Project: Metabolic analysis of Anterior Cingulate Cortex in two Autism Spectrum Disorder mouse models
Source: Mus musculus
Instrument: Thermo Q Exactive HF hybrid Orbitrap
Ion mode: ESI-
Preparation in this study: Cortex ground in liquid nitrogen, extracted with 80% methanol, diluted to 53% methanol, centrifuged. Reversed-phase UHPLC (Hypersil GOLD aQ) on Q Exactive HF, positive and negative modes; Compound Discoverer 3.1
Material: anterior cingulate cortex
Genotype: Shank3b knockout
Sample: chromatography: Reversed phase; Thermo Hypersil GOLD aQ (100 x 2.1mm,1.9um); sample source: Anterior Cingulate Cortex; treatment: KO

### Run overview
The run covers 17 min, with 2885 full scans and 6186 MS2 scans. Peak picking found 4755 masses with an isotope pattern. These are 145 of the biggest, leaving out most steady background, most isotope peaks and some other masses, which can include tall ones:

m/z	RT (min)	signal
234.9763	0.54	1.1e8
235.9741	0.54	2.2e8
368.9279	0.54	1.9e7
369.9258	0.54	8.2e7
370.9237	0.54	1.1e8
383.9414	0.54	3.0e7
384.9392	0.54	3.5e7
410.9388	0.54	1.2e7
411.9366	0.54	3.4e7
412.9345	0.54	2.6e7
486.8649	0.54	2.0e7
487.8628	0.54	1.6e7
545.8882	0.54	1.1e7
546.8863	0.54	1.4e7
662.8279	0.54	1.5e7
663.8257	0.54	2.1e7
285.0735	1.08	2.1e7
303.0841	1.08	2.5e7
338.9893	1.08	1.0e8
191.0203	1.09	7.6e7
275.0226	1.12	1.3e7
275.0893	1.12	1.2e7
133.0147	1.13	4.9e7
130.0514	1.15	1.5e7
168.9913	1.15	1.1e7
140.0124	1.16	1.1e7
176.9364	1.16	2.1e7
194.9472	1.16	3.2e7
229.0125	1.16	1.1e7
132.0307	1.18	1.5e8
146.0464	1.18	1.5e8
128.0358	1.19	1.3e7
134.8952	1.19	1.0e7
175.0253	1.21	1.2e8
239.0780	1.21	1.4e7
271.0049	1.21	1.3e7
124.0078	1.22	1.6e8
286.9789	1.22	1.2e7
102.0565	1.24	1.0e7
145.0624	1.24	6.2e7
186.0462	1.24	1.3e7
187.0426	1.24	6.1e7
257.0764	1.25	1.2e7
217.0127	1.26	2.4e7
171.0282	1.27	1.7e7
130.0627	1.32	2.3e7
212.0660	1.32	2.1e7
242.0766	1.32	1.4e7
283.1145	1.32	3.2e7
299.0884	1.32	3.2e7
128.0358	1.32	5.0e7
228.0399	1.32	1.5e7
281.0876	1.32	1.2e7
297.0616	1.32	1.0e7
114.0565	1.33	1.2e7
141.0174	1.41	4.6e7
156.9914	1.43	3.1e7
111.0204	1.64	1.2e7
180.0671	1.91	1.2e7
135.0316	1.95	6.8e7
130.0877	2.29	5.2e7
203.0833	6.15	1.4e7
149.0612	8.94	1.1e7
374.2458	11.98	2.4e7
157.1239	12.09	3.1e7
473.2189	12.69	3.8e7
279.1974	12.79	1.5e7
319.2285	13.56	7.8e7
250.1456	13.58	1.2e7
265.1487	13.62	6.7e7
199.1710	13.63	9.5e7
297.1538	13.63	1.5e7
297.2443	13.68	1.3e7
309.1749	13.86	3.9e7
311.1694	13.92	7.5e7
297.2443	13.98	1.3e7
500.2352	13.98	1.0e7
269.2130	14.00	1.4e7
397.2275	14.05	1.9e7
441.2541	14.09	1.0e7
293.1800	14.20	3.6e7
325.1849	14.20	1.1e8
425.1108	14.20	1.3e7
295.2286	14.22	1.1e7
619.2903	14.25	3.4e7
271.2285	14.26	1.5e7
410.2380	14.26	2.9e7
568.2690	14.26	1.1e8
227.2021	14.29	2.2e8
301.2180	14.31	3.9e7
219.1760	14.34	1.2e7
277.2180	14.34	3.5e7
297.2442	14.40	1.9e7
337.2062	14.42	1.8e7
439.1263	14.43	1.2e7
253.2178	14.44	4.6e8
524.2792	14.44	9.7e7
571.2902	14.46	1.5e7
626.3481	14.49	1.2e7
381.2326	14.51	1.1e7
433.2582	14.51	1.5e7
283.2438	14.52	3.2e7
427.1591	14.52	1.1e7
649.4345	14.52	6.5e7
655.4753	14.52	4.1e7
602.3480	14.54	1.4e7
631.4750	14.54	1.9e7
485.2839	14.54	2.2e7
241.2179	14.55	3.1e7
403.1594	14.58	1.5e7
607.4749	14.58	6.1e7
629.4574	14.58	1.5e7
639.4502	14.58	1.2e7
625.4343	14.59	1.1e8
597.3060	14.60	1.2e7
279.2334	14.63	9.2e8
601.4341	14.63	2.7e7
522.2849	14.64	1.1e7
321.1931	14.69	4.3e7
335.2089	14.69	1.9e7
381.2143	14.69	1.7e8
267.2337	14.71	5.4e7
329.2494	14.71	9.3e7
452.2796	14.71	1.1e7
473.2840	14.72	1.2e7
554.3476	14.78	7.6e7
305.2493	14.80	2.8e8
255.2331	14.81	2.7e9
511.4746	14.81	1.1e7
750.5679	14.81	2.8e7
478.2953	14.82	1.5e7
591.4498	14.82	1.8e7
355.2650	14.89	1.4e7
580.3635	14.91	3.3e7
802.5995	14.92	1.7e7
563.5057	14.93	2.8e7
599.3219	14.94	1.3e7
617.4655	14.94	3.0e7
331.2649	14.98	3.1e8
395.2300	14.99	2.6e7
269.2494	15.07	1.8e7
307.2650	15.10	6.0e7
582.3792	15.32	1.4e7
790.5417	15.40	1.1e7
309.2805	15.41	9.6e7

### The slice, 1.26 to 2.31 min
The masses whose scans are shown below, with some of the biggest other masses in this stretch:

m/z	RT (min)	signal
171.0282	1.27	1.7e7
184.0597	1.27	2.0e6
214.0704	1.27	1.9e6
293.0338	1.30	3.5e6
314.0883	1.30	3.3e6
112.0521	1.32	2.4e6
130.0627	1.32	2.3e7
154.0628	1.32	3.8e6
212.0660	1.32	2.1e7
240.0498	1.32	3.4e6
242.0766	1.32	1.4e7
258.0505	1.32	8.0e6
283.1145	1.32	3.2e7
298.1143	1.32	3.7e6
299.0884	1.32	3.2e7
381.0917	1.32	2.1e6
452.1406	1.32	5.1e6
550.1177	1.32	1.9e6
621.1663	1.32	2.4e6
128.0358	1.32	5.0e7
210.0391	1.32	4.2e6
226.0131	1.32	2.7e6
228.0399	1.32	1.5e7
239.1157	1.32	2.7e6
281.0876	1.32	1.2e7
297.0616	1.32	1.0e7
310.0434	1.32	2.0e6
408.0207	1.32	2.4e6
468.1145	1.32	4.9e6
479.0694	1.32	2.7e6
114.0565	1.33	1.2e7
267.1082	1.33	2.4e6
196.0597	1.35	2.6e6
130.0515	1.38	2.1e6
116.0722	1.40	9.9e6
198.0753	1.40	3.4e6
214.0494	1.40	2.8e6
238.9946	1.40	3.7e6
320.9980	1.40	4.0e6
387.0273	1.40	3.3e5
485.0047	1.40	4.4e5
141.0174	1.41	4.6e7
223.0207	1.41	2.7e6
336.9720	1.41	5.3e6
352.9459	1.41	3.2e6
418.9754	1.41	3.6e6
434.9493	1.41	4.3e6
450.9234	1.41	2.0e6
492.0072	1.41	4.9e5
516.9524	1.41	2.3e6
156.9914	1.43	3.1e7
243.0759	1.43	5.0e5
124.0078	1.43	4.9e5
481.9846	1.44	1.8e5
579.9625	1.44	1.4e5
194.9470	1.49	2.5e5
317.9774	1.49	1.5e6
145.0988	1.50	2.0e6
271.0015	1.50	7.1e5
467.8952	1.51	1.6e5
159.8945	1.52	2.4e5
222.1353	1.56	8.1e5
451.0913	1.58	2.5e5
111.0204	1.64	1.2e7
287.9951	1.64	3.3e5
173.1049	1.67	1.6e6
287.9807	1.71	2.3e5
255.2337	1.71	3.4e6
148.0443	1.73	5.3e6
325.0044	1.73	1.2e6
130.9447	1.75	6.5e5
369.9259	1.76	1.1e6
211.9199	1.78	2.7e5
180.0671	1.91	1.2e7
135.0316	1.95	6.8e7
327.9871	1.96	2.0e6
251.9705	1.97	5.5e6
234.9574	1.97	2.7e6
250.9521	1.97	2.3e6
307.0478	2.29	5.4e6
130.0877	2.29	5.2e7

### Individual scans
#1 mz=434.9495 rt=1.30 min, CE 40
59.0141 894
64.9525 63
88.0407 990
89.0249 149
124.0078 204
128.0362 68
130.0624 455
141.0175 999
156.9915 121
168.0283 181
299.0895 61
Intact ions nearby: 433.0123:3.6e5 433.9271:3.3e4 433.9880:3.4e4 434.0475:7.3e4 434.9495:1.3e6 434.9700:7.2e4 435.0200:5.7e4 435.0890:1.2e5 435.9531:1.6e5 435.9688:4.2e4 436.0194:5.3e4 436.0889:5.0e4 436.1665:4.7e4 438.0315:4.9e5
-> Likely salt cluster ion: C8H15O12PNaK2-.

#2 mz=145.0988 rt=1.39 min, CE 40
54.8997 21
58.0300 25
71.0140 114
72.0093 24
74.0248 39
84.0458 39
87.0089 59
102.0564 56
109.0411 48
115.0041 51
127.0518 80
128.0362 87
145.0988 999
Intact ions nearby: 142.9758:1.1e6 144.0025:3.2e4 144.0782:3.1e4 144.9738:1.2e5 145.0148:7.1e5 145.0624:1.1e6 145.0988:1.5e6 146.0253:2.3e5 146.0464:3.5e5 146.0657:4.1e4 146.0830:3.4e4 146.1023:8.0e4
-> Likely formula C6H14N2O2 ([M-H]-, ion C6H13N2O2-). The spectrum may be mixed.

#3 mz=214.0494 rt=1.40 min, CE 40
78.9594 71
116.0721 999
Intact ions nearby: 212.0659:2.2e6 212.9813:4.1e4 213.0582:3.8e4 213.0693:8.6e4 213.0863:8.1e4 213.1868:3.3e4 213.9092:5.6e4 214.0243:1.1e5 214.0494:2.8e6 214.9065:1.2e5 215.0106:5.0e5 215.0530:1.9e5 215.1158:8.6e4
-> Likely formula C4H12NO4P ([M+HCOO]-, ion C5H13NO6P-). Likely class: Organic phosphoric acids and derivatives. Another ion of the same compound would help confirm this.
Peak formulas, by exact mass: 78.9594 O3P-; 116.0721 C5H10NO2- (H3PO4 lost)

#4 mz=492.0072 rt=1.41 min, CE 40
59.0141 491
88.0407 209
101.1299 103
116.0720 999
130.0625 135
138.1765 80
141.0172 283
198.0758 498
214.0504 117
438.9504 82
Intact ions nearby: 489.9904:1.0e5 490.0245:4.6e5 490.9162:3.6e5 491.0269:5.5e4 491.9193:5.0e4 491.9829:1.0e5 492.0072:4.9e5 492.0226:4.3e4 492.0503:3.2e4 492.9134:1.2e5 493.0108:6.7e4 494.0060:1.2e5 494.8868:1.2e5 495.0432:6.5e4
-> Not annotated.

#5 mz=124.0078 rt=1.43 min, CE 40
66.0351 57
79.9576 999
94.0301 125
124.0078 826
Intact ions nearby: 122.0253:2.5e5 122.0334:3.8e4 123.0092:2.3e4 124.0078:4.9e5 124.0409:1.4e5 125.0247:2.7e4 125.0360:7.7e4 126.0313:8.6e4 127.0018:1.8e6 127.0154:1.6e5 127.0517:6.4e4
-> Best structure, with high confidence: Taurine, NCCS(=O)(=O)O (C2H7NO3S, [M-H]-).
Chance of each structure for C2H7NO3S [M-H]-: 95% Taurine, NCCS(=O)(=O)O; 5% something else

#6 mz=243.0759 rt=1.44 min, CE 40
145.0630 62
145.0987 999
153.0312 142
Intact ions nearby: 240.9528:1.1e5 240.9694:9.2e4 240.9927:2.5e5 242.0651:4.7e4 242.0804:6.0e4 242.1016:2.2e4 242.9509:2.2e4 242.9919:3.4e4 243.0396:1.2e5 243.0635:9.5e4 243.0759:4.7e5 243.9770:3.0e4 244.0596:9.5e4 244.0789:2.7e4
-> Neutral losses: H3PO4 to 145.0987. Formula candidates: C6H16N2O6P- 0.84. Top candidate: [M-H]- of C6H17N2O6P. Under C6H16N2O6P-: assigned ions: 153.0312 C6H5N2O3-, 145.0987 C6H13N2O2-, 145.0630 C5H9N2O3-.

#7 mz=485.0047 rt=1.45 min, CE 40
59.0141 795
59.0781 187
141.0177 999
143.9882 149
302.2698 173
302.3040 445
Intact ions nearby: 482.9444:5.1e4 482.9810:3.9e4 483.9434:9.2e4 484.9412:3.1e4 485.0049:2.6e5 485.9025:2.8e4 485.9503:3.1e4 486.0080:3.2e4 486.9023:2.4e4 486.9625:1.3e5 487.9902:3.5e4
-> Likely salt cluster ion: C10H18O14PNa4-.

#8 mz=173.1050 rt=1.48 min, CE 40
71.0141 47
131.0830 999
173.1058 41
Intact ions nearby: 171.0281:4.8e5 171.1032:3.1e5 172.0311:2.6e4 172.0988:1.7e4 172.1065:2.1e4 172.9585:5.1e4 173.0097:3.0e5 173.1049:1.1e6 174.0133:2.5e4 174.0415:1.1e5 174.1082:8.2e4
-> The ion is C6H13N4O2-.
Peak formulas, by exact mass: 71.0141 C3H3O2-; 131.0830 C5H11N2O2- (CH2N2 lost); 173.1058 C6H13N4O2- (precursor)

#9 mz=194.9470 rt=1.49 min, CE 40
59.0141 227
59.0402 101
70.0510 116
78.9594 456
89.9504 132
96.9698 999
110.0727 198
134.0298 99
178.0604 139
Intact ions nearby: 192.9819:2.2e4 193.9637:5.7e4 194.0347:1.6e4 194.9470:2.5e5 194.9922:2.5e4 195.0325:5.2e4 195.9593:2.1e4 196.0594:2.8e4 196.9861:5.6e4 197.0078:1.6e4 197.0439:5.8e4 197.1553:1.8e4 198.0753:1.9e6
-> Likely salt cluster ion: C2H5O6PK-.

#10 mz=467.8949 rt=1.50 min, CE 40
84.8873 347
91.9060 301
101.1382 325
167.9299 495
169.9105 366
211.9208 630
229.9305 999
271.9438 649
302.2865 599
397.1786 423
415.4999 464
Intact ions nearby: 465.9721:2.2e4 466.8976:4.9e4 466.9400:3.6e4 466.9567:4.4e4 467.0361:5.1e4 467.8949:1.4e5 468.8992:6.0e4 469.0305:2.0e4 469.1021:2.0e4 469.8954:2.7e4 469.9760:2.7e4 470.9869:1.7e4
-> Reads as inorganic or metal-containing ion.

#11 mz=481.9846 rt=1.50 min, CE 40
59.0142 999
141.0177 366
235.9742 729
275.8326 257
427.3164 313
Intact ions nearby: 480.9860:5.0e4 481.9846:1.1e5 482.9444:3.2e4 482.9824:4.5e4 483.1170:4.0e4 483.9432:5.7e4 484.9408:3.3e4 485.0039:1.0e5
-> Likely salt cluster ion: C10H17NO12PNa3K-. This scan alone may not settle the call.

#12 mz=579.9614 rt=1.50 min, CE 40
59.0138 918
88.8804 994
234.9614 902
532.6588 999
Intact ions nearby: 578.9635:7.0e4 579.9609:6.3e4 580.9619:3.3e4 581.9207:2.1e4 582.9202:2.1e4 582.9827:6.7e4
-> Reads as inorganic or metal-containing ion.

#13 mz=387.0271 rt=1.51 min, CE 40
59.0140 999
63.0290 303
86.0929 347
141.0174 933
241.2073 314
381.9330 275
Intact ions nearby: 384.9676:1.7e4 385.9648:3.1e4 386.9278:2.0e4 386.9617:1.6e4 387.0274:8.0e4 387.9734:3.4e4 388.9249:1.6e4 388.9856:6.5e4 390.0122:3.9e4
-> Likely salt cluster ion: C10H15O10Na4-. This scan alone may not settle the call.

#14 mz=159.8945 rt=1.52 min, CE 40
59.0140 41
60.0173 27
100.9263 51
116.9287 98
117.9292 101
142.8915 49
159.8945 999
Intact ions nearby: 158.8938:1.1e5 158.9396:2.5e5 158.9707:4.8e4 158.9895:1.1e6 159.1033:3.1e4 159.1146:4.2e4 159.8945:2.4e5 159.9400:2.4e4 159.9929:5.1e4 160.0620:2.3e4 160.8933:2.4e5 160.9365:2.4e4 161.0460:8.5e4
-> Reads as inorganic or metal-containing ion.

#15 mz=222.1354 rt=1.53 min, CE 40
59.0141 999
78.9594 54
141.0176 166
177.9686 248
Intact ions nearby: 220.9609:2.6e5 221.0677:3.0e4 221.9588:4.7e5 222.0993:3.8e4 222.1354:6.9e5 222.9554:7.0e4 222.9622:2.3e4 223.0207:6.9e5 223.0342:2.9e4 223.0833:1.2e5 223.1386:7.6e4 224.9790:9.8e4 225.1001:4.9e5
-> Tentative composition C9H20NO5-.
Peak formulas, by exact mass: 59.0141 C2H3O2-

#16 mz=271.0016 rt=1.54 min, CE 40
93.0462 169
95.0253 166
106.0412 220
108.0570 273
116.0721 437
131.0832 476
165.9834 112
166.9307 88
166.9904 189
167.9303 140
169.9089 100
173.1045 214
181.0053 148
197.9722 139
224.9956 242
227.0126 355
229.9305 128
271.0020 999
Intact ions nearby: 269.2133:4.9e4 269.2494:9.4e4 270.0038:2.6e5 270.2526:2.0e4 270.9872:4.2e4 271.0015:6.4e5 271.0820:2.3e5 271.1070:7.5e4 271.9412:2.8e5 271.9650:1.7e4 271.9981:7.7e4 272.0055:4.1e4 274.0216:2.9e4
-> Neutral losses: CO2 to 227.0126, CH2O2 to 224.9956.

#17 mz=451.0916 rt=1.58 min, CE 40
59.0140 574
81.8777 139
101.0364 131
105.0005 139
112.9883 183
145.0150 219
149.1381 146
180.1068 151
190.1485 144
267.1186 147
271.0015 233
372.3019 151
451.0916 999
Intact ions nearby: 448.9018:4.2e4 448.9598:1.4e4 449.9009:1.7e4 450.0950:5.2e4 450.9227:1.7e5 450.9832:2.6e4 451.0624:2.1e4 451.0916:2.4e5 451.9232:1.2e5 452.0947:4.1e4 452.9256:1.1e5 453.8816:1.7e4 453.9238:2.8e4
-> No annotation.

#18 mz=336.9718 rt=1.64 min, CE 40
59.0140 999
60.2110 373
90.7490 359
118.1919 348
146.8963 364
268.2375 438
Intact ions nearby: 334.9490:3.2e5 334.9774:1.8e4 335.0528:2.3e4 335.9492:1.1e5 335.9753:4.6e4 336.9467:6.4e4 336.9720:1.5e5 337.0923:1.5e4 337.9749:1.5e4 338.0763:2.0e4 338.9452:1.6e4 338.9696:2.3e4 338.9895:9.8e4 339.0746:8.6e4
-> Likely salt cluster ion: C8H12O8NaK2-. This scan alone may not settle the call.

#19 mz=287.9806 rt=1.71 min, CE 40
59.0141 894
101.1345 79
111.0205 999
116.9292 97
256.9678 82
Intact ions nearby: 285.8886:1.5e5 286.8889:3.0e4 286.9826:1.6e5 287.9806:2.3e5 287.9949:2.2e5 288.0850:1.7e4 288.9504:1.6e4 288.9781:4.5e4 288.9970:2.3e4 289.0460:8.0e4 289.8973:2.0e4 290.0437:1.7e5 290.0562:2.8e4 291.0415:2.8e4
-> Formula candidates: C6H8Cl2N3O6- 0.10. The spectrum may be mixed.

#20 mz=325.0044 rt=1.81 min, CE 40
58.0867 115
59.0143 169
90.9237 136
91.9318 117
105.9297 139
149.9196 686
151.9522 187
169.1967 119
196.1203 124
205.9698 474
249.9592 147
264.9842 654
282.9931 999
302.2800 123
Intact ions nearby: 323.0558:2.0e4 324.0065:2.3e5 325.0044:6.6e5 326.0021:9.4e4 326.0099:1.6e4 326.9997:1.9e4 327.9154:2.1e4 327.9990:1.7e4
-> Reads as inorganic or metal-containing ion.

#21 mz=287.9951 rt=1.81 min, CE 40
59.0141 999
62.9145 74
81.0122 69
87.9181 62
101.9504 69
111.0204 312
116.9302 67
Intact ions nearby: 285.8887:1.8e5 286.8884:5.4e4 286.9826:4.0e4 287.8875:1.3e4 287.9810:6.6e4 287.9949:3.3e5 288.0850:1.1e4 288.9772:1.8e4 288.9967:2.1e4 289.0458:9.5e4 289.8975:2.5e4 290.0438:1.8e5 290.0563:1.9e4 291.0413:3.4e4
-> Formula candidates: C8H8N3O5P2- 0.14.

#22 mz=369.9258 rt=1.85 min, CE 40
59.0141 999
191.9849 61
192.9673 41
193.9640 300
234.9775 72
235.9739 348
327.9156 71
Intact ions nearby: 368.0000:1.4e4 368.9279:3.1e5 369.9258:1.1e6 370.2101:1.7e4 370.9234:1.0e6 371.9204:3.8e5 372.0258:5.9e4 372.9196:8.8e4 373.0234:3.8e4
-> Reads as inorganic or metal-containing ion.

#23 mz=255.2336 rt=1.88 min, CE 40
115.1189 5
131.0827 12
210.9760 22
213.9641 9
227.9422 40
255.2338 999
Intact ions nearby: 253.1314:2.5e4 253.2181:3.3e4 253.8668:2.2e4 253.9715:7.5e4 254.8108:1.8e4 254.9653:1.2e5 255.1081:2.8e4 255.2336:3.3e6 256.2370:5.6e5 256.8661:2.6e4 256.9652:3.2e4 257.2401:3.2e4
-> Tentative composition C16H31O2-. This scan alone may not settle the call.

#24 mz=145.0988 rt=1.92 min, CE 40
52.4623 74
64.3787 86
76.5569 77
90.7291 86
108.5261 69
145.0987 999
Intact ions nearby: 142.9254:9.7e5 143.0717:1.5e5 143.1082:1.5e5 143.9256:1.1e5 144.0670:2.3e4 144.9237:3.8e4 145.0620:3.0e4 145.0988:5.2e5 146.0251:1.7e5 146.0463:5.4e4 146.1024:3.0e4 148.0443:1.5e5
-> Tentative composition C6H13N2O2-. This scan alone may not settle the call.

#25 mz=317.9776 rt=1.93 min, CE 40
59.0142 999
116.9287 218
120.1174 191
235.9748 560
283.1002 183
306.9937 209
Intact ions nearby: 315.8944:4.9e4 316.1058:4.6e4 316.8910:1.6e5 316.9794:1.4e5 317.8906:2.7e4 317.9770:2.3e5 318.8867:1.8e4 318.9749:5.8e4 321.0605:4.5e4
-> Likely salt cluster ion: C6H11NO8PNaK-.

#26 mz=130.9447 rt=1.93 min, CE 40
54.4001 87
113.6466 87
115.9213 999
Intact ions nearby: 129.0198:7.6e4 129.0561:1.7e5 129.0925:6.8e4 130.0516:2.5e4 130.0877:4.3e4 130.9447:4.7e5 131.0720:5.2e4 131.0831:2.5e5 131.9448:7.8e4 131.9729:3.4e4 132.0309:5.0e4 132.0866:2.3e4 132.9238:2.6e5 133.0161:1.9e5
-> Reads as inorganic or metal-containing ion. This scan alone may not settle the call.

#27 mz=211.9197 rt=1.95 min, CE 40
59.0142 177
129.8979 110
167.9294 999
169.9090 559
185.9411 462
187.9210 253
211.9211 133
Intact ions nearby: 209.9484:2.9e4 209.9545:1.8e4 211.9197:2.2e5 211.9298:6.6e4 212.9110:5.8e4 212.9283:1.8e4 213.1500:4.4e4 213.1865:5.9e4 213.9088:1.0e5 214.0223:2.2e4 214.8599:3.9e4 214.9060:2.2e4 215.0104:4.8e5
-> Reads as inorganic or metal-containing ion.

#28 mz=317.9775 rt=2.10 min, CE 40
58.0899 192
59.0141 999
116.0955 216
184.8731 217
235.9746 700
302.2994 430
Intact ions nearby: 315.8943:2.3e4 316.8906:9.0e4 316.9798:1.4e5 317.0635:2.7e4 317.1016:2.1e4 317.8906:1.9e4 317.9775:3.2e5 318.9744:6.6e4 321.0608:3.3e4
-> Likely salt cluster ion: C6H11NO8PNaK-.

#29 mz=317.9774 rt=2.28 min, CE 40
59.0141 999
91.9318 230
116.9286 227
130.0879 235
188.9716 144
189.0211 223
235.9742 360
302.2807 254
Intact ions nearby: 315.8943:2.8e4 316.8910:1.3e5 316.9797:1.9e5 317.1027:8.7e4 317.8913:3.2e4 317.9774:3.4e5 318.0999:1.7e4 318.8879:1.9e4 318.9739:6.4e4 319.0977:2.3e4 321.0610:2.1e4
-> Likely salt cluster ion: C6H11NO8PNaK-.

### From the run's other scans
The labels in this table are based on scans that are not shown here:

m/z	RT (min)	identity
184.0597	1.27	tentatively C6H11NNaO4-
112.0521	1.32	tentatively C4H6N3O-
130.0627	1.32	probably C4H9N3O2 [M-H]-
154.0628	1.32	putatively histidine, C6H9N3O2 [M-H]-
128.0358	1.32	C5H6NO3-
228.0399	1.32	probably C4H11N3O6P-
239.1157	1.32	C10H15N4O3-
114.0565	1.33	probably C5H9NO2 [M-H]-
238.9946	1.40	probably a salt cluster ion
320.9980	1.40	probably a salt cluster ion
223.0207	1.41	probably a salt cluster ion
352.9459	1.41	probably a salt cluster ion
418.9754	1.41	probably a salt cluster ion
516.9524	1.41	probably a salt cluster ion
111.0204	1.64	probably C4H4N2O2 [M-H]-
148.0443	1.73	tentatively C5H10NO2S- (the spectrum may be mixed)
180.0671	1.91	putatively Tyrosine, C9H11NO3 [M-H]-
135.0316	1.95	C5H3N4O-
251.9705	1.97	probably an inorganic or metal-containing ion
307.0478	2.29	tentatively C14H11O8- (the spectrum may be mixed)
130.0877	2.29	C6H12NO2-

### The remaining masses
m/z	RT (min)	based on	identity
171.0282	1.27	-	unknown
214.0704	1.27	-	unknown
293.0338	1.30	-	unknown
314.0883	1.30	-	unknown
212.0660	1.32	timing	probably [M-H+CH3COONa]- of the molecule that gives 130.0627 (C4H9N3O2)
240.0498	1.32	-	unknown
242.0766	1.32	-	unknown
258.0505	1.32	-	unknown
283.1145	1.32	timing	probably [2M+Na-2H]- of the molecule that gives 130.0627 (C4H9N3O2)
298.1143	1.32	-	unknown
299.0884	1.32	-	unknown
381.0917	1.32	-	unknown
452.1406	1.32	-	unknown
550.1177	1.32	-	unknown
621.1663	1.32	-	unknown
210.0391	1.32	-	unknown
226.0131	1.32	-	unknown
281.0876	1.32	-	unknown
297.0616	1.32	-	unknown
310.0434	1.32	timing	probably [M-H+CH3COONa]- of the molecule that gives 228.0399 (C4H12N3O6P)
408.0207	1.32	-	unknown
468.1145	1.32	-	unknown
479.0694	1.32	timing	probably [2M+Na-2H]- of the molecule that gives 228.0399 (C4H12N3O6P)
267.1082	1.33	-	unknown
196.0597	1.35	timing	probably [M-H+CH3COONa]- of the molecule that gives 114.0565 (C5H9NO2)
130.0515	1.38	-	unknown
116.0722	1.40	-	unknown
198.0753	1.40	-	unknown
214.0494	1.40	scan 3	probably C4H12NO4P [M+HCOO]-
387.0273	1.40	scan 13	probably a salt cluster ion
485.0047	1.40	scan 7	probably a salt cluster ion
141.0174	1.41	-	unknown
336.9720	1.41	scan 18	probably a salt cluster ion
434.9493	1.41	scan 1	probably a salt cluster ion
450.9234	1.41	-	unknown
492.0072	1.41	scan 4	unknown
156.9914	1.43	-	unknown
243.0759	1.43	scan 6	unknown
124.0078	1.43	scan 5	Taurine, C2H7NO3S [M-H]-
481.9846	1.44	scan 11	probably a salt cluster ion
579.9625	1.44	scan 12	probably an inorganic or metal-containing ion
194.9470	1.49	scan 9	probably a salt cluster ion
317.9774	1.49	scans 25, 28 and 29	probably a salt cluster ion
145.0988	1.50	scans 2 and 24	probably C6H14N2O2 [M-H]- (the spectrum may be mixed)
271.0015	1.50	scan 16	unknown
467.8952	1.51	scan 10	probably an inorganic or metal-containing ion
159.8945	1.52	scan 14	probably an inorganic or metal-containing ion
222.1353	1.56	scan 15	tentatively C9H20NO5-
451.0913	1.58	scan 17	unknown
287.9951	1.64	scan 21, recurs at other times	unknown (perhaps background, or a peak's tail)
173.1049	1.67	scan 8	C6H13N4O2-
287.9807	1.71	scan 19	unknown
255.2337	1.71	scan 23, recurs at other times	tentatively C16H31O2- (perhaps background, or a peak's tail)
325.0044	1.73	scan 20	probably an inorganic or metal-containing ion
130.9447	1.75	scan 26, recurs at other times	probably an inorganic or metal-containing ion (perhaps background, or a peak's tail)
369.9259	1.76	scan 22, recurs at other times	probably an inorganic or metal-containing ion (perhaps background, or a peak's tail)
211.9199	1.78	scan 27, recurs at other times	probably an inorganic or metal-containing ion (perhaps background, or a peak's tail)
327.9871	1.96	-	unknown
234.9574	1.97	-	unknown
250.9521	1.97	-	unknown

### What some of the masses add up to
- At 1.32 min, 3 masses probably come from one molecule, C4H9N3O2: 130.0627 [M-H]-, 212.0660 [M-H+CH3COONa]- and 283.1145 [2M+Na-2H]-.
- At 1.32 min, 3 masses probably come from one molecule, C4H12N3O6P: 228.0399 [M-H]-, 310.0434 [M-H+CH3COONa]- and 479.0694 [2M+Na-2H]-.
- At 1.33 min, 2 masses probably come from one molecule, C5H9NO2: 114.0565 [M-H]- and 196.0597 [M-H+CH3COONa]-.